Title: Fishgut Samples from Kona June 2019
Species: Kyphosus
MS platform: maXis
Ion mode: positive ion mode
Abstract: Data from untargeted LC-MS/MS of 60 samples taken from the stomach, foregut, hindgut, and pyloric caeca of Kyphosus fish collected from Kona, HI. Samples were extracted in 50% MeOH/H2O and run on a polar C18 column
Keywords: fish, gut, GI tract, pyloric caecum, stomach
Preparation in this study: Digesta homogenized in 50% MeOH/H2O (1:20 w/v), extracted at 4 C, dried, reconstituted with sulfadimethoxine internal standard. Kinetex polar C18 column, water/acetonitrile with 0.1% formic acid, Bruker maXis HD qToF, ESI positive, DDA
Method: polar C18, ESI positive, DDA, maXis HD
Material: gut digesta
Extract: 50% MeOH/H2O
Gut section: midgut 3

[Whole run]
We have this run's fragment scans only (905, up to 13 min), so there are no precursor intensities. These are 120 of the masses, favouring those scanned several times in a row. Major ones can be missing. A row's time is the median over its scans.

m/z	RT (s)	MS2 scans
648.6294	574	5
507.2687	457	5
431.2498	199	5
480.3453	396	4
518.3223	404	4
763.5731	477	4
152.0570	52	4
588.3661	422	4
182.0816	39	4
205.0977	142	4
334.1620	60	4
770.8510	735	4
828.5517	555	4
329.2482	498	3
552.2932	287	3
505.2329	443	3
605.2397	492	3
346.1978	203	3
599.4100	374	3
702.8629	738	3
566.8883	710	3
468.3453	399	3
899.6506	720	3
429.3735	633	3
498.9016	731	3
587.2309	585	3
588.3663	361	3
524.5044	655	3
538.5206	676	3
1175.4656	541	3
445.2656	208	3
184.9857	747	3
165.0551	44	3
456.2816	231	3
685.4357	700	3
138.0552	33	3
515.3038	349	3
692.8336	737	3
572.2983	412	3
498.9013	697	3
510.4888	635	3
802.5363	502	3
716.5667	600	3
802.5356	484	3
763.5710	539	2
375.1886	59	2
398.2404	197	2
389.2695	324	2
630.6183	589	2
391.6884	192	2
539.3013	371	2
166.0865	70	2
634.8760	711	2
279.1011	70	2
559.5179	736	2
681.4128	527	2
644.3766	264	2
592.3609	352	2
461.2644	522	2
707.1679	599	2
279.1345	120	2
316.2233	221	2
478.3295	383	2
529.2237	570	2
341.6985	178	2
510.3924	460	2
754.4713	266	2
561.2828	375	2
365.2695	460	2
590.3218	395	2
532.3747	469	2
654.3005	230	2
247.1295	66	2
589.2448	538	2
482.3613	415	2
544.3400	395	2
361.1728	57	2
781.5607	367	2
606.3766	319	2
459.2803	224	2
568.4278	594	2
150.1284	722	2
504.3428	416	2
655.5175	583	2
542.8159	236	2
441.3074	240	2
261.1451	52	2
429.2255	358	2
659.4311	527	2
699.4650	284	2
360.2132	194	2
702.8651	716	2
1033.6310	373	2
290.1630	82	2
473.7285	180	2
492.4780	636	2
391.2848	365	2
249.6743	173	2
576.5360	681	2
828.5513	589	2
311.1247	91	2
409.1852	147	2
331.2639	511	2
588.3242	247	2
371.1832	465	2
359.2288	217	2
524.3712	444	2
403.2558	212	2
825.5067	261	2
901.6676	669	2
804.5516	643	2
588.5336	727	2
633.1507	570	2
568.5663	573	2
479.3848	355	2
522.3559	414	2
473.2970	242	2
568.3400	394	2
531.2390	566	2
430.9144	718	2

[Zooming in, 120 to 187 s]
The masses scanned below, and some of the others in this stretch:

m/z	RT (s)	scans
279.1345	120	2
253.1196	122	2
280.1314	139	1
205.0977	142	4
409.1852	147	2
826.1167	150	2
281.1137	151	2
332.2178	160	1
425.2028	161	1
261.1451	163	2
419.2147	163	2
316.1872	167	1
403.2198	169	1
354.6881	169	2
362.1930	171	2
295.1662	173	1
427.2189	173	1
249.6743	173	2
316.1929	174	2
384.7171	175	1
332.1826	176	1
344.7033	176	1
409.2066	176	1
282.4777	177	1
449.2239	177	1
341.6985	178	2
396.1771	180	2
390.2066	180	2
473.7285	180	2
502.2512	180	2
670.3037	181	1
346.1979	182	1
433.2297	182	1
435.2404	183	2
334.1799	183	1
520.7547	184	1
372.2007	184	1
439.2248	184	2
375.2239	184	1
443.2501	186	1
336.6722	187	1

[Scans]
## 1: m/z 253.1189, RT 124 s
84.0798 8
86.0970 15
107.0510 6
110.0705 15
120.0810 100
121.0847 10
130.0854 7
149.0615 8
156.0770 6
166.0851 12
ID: [M+H]+ of C12H16N2O4; a weak lead is Ser-phe, NC(CO)C(=O)NC(Cc1ccccc1)C(=O)O or something close to it.
Fragment ions:
  86.0970 C5H12N+ loss of C7H5NO4
  120.0810 C8H10N+ loss of C4H7NO4

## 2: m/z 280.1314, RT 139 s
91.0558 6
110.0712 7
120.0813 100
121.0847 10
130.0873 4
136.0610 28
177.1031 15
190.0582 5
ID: Likely asparaginyl-phenylalanine, NC(=O)CC(N)C(=O)NC(Cc1ccccc1)C(=O)O or a close isomer (C13H17N3O4, [M+H]+).
Candidates for C13H17N3O4 [M+H]+, with the chance of each:
  asparaginyl-phenylalanine, NC(=O)CC(N)C(=O)NC(Cc1ccccc1)C(=O)O (0.33)
  other (0.67)
Fragment ions:
  110.0712 C5H8N3+ loss of C8H10O4
  120.0813 C8H10N+ loss of C5H8N2O4
  130.0873 C6H12NO2+ loss of C7H6N2O2
  136.0610 C4H10NO4+ loss of C9H8N2
  177.1031 C10H13N2O+ loss of C3H5NO3

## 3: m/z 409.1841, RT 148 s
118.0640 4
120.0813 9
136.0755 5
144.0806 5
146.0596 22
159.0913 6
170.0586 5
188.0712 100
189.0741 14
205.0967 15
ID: Tentative composition C19H30NaO8+. This spectrum alone may not be enough to confirm it. Much of the strong signal is not assigned to this ion.

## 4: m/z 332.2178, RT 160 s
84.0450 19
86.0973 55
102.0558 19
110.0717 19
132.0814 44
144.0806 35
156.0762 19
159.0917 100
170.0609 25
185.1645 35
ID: Tentative composition C15H30N3O5+. This spectrum alone may not be enough to confirm it.
Fragment ions:
  84.0450 C4H6NO+
  86.0973 C5H12N+
  102.0558 C4H8NO2+
  110.0717 C5H8N3+
  132.0814 C9H10N+
  144.0806 C10H10N+
  156.0762 C6H10N3O2+ loss of C9H20O3
  159.0917 C10H11N2+
  170.0609 C11H8NO+
  185.1645 C10H21N2O+ loss of C5H9NO4

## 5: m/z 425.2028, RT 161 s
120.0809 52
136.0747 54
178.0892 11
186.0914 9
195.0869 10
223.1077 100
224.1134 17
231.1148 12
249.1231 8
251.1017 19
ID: C19H29N4O7+; most likely C19H28N4O7 as [M+H]+. No structure assigned.
Candidates for C19H28N4O7 [M+H]+, with the chance of each:
  CC(C)C(NC(=O)CNC(=O)C(Cc1ccc(O)cc1)NC(=O)C(N)CO)C(=O)O (in silico) (0.09)
  CC(C)C(NC(=O)C(Cc1ccc(O)cc1)NC(=O)C(N)CO)C(=O)NCC(=O)O (in silico) (0.06)
  other (0.85)
Fragment ions:
  120.0809 C8H10N+
  136.0747 C6H8N4+•
  186.0914 C12H12NO+
  195.0869 C7H15O6+
  223.1077 C11H15N2O3+
  249.1231 C13H17N2O3+ loss of C6H12N2O4

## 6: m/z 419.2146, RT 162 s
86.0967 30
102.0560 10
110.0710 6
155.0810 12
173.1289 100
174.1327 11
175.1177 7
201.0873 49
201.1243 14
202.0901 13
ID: C17H31N4O8+; most likely C17H30N4O8 as [M+H]+. No structure assigned.
Fragment ions:
  86.0967 C5H12N+
  102.0560 C4H8NO2+
  110.0710 C5H8N3+
  155.0810 C7H11N2O2+
  173.1289 C8H17N2O2+
  201.0873 C8H13N2O4+
  201.1243 C9H17N2O3+

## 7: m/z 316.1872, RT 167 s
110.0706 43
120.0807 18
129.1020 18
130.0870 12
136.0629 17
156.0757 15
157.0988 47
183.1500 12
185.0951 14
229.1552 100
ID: [M+H]+ of C14H25N3O5; a weak lead is Ser-Pro-Ile, CCC(C)C(NC(=O)C1CCCN1C(=O)C(N)CO)C(=O)O or something close to it.
Candidates for C14H25N3O5 [M+H]+, with the chance of each:
  Ser-Pro-Ile, CCC(C)C(NC(=O)C1CCCN1C(=O)C(N)CO)C(=O)O (0.40)
  Ser-Pro-Leu, CC(C)CC(NC(=O)C1CCCN1C(=O)C(N)CO)C(=O)O (0.11)
  other (0.49)
Fragment ions:
  110.0706 C5H8N3+
  120.0807 C8H10N+ loss of C6H16N2O5
  129.1020 C6H13N2O+ loss of C8H13NO4
  130.0870 C6H12NO2+ loss of C8H14N2O3
  136.0629 C7H8N2O+•
  183.1500 C10H19N2O+ loss of C4H7NO4
  185.0951 C11H11N3+•
  229.1552 C11H21N2O3+ loss of C3H5NO2

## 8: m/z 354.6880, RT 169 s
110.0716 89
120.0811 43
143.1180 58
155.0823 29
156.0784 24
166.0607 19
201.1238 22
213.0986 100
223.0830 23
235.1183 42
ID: By mass alone: 120.0811 C8H10N+. Formula: undetermined. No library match.

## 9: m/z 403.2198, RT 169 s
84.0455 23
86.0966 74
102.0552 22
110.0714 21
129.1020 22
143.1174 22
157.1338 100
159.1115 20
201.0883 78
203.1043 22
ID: C17H31N4O7+; most likely C17H30N4O7 as [M+H]+. No structure assigned.
Candidates for C17H30N4O7 [M+H]+, with the chance of each:
  CC(C)CC(NC(=O)C(C)N)C(=O)NC(CCC(=O)O)C(=O)NC(C)C(=O)O (in silico) (0.06)
  CC(C)CC(NC(=O)C(C)N)C(=O)NC(C)C(=O)NC(CCC(=O)O)C(=O)O (0.04)
  CCC(C)C(NC(=O)C(C)N)C(=O)NC(CCC(=O)O)C(=O)NC(C)C(=O)O (in silico) (0.04)
  other (0.86)
Fragment ions:
  84.0455 C4H6NO+
  86.0966 C5H12N+
  102.0552 C4H8NO2+
  110.0714 C5H8N3+
  129.1020 C6H13N2O+
  143.1174 C7H15N2O+
  157.1338 C8H17N2O+
  201.0883 C8H13N2O4+

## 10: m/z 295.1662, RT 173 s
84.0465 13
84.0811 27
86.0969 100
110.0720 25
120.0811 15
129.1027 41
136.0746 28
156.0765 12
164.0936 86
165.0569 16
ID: C15H23N2O4+; most likely C15H22N2O4 as [M+H]+. No structure assigned.
Fragment ions:
  84.0811 C5H10N+
  86.0969 C5H12N+
  120.0811 C8H10N+ loss of C7H13NO4
  129.1027 C6H13N2O+ loss of C9H10O3
  165.0569 C12H7N+•

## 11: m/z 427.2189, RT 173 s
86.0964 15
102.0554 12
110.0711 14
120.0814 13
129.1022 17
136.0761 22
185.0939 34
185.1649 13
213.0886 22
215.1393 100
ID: C19H31N4O7+; most likely C19H30N4O7 as [M+H]+. No structure assigned.
Candidates for C19H30N4O7 [M+H]+, with the chance of each:
  CC(C)C(NC(=O)C1CCCN1C(=O)C(CC(=O)O)NC(=O)C1CCCN1)C(=O)O (in silico) (0.16)
  other (0.84)
Fragment ions:
  86.0964 C5H12N+
  102.0554 C4H8NO2+
  110.0711 C5H8N3+
  120.0814 C8H10N+
  129.1022 C6H13N2O+
  136.0761 C8H10NO+
  185.1649 C10H21N2O+
  215.1393 C10H19N2O3+

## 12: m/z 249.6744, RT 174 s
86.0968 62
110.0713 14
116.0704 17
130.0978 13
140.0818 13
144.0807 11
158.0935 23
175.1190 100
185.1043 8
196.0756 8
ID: Formula: undetermined. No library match.

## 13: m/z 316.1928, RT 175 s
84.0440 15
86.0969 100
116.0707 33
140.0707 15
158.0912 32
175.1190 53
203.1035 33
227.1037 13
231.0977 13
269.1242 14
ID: By mass alone: 116.0707 C5H10NO2+, 86.0969 C5H12N+, 84.0440 C4H6NO+. Formula: undetermined. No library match.

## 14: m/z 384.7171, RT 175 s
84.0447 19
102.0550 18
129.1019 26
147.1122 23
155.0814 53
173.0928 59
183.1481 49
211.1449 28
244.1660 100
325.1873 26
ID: By mass alone: 102.0550 C4H8NO2+, 84.0447 C4H6NO+. Formula: undetermined. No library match.

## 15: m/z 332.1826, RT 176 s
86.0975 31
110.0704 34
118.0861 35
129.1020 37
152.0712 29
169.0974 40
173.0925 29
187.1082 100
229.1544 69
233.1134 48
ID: C14H26N3O6+; most likely C14H25N3O6 as [M+H]+. No structure assigned.
Candidates for C14H25N3O6 [M+H]+, with the chance of each:
  Asp-Val-Val, CC(C)C(NC(=O)C(NC(=O)C(N)CC(=O)O)C(C)C)C(=O)O (0.11)
  other (0.89)
Fragment ions:
  86.0975 C5H12N+
  118.0861 C5H12NO2+
  129.1020 C6H13N2O+
  152.0712 C8H10NO2+ loss of C6H16N2O4
  169.0974 C8H13N2O2+ loss of C6H13NO4
  173.0925 C7H13N2O3+ loss of C7H13NO3
  187.1082 C8H15N2O3+ loss of C6H11NO3
  229.1544 C11H21N2O3+ loss of C3H5NO3
  233.1134 C9H17N2O5+ loss of C5H9NO

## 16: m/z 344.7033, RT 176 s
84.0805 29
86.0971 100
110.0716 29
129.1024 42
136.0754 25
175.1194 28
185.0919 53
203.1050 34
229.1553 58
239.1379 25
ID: By mass alone: 86.0971 C5H12N+, 84.0805 C5H10N+. Formula: undetermined. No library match.

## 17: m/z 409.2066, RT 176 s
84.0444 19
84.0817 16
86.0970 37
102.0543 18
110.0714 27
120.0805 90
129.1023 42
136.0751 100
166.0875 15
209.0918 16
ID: Tentative composition C19H29N4O6+. Another ion of the same compound would help confirm this.
Fragment ions:
  84.0444 C4H6NO+
  84.0817 C5H10N+
  86.0970 C5H12N+
  102.0543 C4H8NO2+
  110.0714 C5H8N3+
  120.0805 C8H10N+
  129.1023 C6H13N2O+
  136.0751 C8H10NO+
  166.0875 C9H12NO2+
  209.0918 C10H13N2O3+

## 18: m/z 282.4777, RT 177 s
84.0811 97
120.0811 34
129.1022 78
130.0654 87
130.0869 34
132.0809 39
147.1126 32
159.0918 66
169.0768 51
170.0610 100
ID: Formula: undetermined. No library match.

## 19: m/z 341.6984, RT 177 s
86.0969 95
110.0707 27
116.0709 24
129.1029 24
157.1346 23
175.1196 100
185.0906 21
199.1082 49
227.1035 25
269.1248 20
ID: By mass alone: 129.1029 C6H13N2O+, 116.0709 C5H10NO2+, 110.0707 C5H8N3+, 86.0969 C5H12N+. Formula: undetermined. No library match.

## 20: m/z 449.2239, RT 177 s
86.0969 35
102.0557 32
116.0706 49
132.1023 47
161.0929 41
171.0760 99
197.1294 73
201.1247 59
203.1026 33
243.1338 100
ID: C18H33N4O9+; most likely C18H32N4O9 as [M+H]+. No structure assigned.
Candidates for C18H32N4O9 [M+H]+, with the chance of each:
  CC(C)CC(NC(=O)C(CCC(=O)O)NC(=O)C(NC(=O)C(N)CO)C(C)O)C(=O)O (in silico) (0.11)
  CCC(C)C(NC(=O)C(CCC(=O)O)NC(=O)C(NC(=O)C(N)CO)C(C)O)C(=O)O (in silico) (0.05)
  other (0.84)
Fragment ions:
  86.0969 C5H12N+
  102.0557 C4H8NO2+
  116.0706 C5H10NO2+
  132.1023 C6H14NO2+
  161.0929 C6H13N2O3+
  171.0760 C7H11N2O3+
  197.1294 C10H17N2O2+
  201.1247 C9H17N2O3+
  203.1026 C8H15N2O4+
  243.1338 C11H19N2O4+

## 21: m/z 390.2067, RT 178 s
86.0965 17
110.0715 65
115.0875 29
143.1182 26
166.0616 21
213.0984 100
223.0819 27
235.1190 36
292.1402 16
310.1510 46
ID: By mass alone: 143.1182 C7H15N2O+, 115.0875 C5H11N2O+, 110.0715 C5H8N3+, 86.0965 C5H12N+. Formula: undetermined. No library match.

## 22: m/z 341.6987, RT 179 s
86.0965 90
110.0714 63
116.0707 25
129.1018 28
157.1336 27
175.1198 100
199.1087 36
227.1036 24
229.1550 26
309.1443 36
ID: By mass alone: 116.0707 C5H10NO2+, 110.0714 C5H8N3+, 86.0965 C5H12N+. Formula: undetermined. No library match.

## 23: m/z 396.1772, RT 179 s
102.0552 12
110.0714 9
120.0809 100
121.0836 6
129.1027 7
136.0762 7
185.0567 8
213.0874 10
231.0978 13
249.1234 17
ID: [M+H]+ of C18H25N3O7; a weak lead is Phe-Glu-Thr, CC(O)C(NC(=O)C(CCC(=O)O)NC(=O)C(N)Cc1ccccc1)C(=O)O or something close to it.
Candidates for C18H25N3O7 [M+H]+, with the chance of each:
  Phe-Glu-Thr, CC(O)C(NC(=O)C(CCC(=O)O)NC(=O)C(N)Cc1ccccc1)C(=O)O (0.40)
  Glu-Phe-Thr, CC(O)C(NC(=O)C(Cc1ccccc1)NC(=O)C(N)CCC(=O)O)C(=O)O (0.20)
  other (0.40)
Fragment ions:
  102.0552 C4H8NO2+
  110.0714 C5H8N3+
  120.0809 C8H10N+
  129.1027 C6H13N2O+
  136.0762 C8H10NO+
  185.0567 C7H9N2O4+
  213.0874 C9H13N2O4+ loss of C9H13NO3
  231.0978 C9H15N2O5+ loss of C9H11NO2
  249.1234 C13H17N2O3+ loss of C5H9NO4

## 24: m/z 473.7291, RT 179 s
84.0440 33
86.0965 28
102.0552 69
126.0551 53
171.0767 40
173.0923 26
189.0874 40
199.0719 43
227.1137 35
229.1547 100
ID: By mass alone: 173.0923 C7H13N2O3+, 171.0767 C7H11N2O3+, 102.0552 C4H8NO2+, 86.0965 C5H12N+, 84.0440 C4H6NO+. Formula: undetermined. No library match.

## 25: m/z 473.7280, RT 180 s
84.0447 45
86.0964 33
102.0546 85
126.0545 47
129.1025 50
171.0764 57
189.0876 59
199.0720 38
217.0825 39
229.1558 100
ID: By mass alone: 171.0764 C7H11N2O3+, 129.1025 C6H13N2O+, 102.0546 C4H8NO2+, 86.0964 C5H12N+, 84.0447 C4H6NO+. Formula: undetermined. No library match.

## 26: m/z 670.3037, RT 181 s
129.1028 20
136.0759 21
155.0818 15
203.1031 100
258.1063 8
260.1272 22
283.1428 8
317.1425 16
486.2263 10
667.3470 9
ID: By mass alone: 136.0759 C8H10NO+, 129.1028 C6H13N2O+. Formula: undetermined. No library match.

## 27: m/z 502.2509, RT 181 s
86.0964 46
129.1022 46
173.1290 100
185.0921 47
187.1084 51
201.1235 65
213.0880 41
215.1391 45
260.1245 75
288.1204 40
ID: C21H36N5O9+; most likely C21H35N5O9 as [M+H]+. No structure assigned. Likely class: Polypeptides. This scan alone may not settle the call.
Candidates for C21H35N5O9 [M+H]+, with the chance of each:
  CCC(C)C(NC(=O)C(N)CCC(=O)O)C(=O)N1CCCC1C(=O)NC(CO)C(=O)NCC(=O)O (in silico) (0.10)
  CC(C)CC(NC(=O)C(N)CCC(=O)O)C(=O)N1CCCC1C(=O)NC(CO)C(=O)NCC(=O)O (in silico) (0.09)
  other (0.81)
Fragment ions:
  86.0964 C5H12N+
  129.1022 C6H13N2O+
  173.1290 C8H17N2O2+
  185.0921 C8H13N2O3+
  187.1084 C8H15N2O3+
  201.1235 C9H17N2O3+
  213.0880 C9H13N2O4+
  215.1391 C10H19N2O3+
  260.1245 C10H18N3O5+
  288.1204 C11H18N3O6+

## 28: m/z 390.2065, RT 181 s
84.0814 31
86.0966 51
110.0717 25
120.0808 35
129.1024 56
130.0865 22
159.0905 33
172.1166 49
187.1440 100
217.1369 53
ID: By mass alone: 130.0865 C6H12NO2+, 120.0808 C8H10N+, 86.0966 C5H12N+, 84.0814 C5H10N+. Candidate ion formulas, none certain: C17H32N3O5S+ 0.13. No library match.

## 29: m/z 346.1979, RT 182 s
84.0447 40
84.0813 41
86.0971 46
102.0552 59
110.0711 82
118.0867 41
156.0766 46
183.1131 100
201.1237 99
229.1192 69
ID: [M+H]+ of C15H27N3O6; a weak lead is Glu-Val-Val, CC(C)C(NC(=O)C(NC(=O)C(N)CCC(=O)O)C(C)C)C(=O)O or something close to it.
Candidates for C15H27N3O6 [M+H]+, with the chance of each:
  Glu-Val-Val, CC(C)C(NC(=O)C(NC(=O)C(N)CCC(=O)O)C(C)C)C(=O)O (0.37)
  other (0.63)
Fragment ions:
  84.0447 C4H6NO+
  84.0813 C5H10N+
  86.0971 C5H12N+
  102.0552 C4H8NO2+
  110.0711 C5H8N3+
  118.0867 C5H12NO2+
  156.0766 C6H10N3O2+ loss of C9H18O4
  183.1131 C9H15N2O2+ loss of C6H13NO4
  201.1237 C9H17N2O3+ loss of C6H11NO3
  229.1192 C10H17N2O4+ loss of C5H11NO2

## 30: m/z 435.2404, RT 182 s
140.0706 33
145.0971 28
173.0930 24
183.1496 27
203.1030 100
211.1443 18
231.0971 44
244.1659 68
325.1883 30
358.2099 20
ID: Likely magnesium adduct ion: MgC15H38N3O8Na+.

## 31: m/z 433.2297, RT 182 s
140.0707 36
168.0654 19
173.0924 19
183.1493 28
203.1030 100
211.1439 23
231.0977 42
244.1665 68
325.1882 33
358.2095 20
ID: Tentative composition C18H33N4O8+.
Fragment ions:
  140.0707 C7H10NO2+
  168.0654 C8H10NO3+
  173.0924 C7H13N2O3+
  183.1493 C10H19N2O+
  203.1030 C8H15N2O4+
  211.1439 C11H19N2O2+
  231.0977 C9H15N2O5+
  244.1665 C11H22N3O3+ loss of C7H11NO5
  325.1882 C15H25N4O4+ loss of C3H8O4
  358.2095 C17H30N2O6+•

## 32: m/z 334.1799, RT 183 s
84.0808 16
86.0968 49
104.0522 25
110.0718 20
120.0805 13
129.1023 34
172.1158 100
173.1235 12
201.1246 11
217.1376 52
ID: By mass alone: 120.0805 C8H10N+, 86.0968 C5H12N+, 84.0808 C5H10N+. Candidate ion formulas, none certain: C14H28N3O4S+ 0.30. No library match.

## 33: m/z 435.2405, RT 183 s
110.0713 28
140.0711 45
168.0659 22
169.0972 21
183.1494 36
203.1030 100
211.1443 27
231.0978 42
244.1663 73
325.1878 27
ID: Likely magnesium adduct ion: MgC15H38N3O8Na+.

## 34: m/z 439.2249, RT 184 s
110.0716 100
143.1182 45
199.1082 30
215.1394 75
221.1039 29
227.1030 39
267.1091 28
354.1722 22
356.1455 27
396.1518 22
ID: By mass alone: 143.1182 C7H15N2O+. Formula: undetermined. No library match.

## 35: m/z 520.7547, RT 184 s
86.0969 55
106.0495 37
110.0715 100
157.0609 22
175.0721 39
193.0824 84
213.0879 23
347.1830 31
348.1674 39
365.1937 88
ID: By mass alone: 157.0609 C6H9N2O3+, 110.0715 C5H8N3+, 106.0495 C3H8NO3+, 86.0969 C5H12N+. Formula: undetermined. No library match.

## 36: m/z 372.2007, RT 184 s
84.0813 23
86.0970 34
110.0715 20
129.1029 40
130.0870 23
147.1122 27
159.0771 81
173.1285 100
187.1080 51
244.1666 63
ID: By mass alone: 159.0771 C6H11N2O3+, 130.0870 C6H12NO2+, 129.1029 C6H13N2O+, 110.0715 C5H8N3+, 86.0970 C5H12N+, 84.0813 C5H10N+. Formula: undetermined. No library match.

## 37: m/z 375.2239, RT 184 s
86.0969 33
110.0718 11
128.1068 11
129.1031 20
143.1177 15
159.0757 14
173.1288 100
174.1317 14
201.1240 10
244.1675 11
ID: C16H31N4O6+; most likely C16H30N4O6 as [M+H]+. No structure assigned.
Fragment ions:
  86.0969 C5H12N+
  110.0718 C5H8N3+
  128.1068 C7H14NO+
  129.1031 C6H13N2O+
  143.1177 C7H15N2O+
  173.1288 C8H17N2O2+
  201.1240 C9H17N2O3+ loss of C7H14N2O3

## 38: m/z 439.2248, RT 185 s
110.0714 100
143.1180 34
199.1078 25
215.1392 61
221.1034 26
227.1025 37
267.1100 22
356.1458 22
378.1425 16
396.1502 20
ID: By mass alone: 110.0714 C5H8N3+. Formula: undetermined. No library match.

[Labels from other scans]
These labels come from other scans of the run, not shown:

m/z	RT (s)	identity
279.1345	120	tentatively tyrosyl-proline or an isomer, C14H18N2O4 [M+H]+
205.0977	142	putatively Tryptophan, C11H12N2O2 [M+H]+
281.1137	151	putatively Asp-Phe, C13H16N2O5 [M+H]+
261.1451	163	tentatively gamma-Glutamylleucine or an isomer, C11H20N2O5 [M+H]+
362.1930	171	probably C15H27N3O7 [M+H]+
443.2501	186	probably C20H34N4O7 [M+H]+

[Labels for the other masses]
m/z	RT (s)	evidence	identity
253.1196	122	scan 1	tentatively Ser-phe or an isomer, C12H16N2O4 [M+H]+
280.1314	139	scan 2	likely asparaginyl-phenylalanine or an isomer, C13H17N3O4 [M+H]+
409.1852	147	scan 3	tentatively C19H30NaO8+ (the spectrum may be mixed)
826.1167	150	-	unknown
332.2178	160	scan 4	tentatively C15H30N3O5+
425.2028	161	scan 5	probably C19H28N4O7 [M+H]+
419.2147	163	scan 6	probably C17H30N4O8 [M+H]+
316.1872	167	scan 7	tentatively Ser-Pro-Ile or an isomer, C14H25N3O5 [M+H]+
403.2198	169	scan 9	probably C17H30N4O7 [M+H]+
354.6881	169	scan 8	unknown
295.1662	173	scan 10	probably C15H22N2O4 [M+H]+
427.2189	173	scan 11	probably C19H30N4O7 [M+H]+
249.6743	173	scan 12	unknown
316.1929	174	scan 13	unknown
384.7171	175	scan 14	unknown
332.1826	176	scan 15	probably C14H25N3O6 [M+H]+
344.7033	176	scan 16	unknown
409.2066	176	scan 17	tentatively C19H29N4O6+
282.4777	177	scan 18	unknown
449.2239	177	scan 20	probably C18H32N4O9 [M+H]+
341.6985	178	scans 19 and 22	unknown
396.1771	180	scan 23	tentatively Phe-Glu-Thr or an isomer, C18H25N3O7 [M+H]+
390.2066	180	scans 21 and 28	unknown
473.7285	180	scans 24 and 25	unknown
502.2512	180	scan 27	probably C21H35N5O9 [M+H]+
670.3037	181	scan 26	unknown
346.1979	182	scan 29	tentatively Glu-Val-Val or an isomer, C15H27N3O6 [M+H]+
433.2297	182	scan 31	tentatively C18H33N4O8+
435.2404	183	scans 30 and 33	probably a magnesium adduct ion
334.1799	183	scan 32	unknown
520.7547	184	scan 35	unknown
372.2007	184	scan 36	unknown
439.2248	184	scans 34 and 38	unknown
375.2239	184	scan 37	probably C16H30N4O6 [M+H]+
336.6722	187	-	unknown